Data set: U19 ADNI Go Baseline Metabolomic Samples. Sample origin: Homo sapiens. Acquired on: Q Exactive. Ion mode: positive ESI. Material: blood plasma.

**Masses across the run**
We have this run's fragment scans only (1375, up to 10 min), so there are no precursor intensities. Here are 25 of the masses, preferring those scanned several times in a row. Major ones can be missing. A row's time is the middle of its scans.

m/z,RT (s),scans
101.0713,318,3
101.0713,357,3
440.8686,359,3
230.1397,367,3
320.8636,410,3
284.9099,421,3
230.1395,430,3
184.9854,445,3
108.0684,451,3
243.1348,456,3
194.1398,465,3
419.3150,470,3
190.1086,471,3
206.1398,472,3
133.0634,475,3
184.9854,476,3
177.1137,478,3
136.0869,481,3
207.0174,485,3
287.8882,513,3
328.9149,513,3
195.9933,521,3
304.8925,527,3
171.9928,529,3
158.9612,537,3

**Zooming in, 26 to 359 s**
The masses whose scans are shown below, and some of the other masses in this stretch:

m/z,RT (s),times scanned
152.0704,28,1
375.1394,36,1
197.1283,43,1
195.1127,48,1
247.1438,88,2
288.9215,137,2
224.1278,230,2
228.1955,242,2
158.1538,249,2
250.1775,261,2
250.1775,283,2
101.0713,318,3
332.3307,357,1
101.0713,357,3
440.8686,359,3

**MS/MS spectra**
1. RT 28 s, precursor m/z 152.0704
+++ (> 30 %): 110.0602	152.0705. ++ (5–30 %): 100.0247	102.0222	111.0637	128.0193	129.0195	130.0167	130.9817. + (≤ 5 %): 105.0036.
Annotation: Ion formula C8H10NO2+; adduct and structure open. Likely class: Phenols. May be an in-source fragment.
Fragment ions: 152.0705 precursor; 110.0602 C6H8NO+ (C2H2O lost)

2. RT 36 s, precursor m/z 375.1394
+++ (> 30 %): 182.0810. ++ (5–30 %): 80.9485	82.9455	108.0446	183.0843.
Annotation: Ion formula C15H23N2O9+; adduct and structure open. Another ion of the same compound would help confirm this.
Fragment ions: 182.0810 C9H12NO3+; 108.0446 C6H6NO+

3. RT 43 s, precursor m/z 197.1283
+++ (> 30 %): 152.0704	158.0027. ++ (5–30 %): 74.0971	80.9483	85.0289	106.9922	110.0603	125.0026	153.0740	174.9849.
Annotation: Ion formula C10H17N2O2+; adduct and structure open.
Structure candidates for C10H13NO2 [M+NH4]+, most likely first: phenacetin, CCOc1ccc(NC(C)=O)cc1 (0.21); none of these (0.79)
Fragment ions: 152.0704 C8H10NO2+ (C2H7N lost); 110.0603 C6H8NO+ (C4H9NO lost); 85.0289 C4H5O2+; 74.0971 C4H12N+

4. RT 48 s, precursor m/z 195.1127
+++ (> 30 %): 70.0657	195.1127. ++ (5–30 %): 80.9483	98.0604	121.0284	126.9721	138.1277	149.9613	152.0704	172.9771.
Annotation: Ion formula C10H15N2O2+; adduct and structure open.
Structure candidates for C10H14N2O2 [M+H]+, most likely first: O=C1C2CCCN2C(=O)C2CCCN12 (0.20); none of these (0.80)
Fragment ions: 195.1127 precursor; 152.0704 C8H10NO2+ (C2H5N lost); 121.0284 C7H5O2+ (C3H10N2 lost); 98.0604 C5H8NO+ (C5H7NO lost); 70.0657 C4H8N+

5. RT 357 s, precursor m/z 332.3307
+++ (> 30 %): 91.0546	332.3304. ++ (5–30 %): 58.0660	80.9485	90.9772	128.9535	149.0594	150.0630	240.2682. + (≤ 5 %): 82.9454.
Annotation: Benzyl-dimethyl-tetradecylammonium, CCCCCCCCCCCCCC[N+](C)(C)Cc1ccccc1 or a close isomer (C23H42N, [M]+). Likely class: Benzene and substituted derivatives.
Fragment ions: 332.3304 precursor; 240.2682 C16H34N+ (C7H8 lost); 91.0546 C7H7+; 58.0660 C3H8N+

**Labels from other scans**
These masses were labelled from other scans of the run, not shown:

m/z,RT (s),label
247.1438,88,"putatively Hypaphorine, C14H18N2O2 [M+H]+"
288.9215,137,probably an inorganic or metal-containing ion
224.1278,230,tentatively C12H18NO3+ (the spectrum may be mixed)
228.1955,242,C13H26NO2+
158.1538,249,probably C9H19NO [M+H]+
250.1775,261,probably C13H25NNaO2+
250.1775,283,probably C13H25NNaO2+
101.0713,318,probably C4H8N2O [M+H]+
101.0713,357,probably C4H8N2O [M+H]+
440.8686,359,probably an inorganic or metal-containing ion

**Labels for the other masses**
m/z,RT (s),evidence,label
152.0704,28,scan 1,C8H10NO2+
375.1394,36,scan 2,probably C15H23N2O9+
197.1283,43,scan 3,C10H17N2O2+
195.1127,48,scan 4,C10H15N2O2+
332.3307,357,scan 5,"Benzyl-dimethyl-tetradecylammonium or an isomer, C23H42N [M]+, usually a lab contaminant"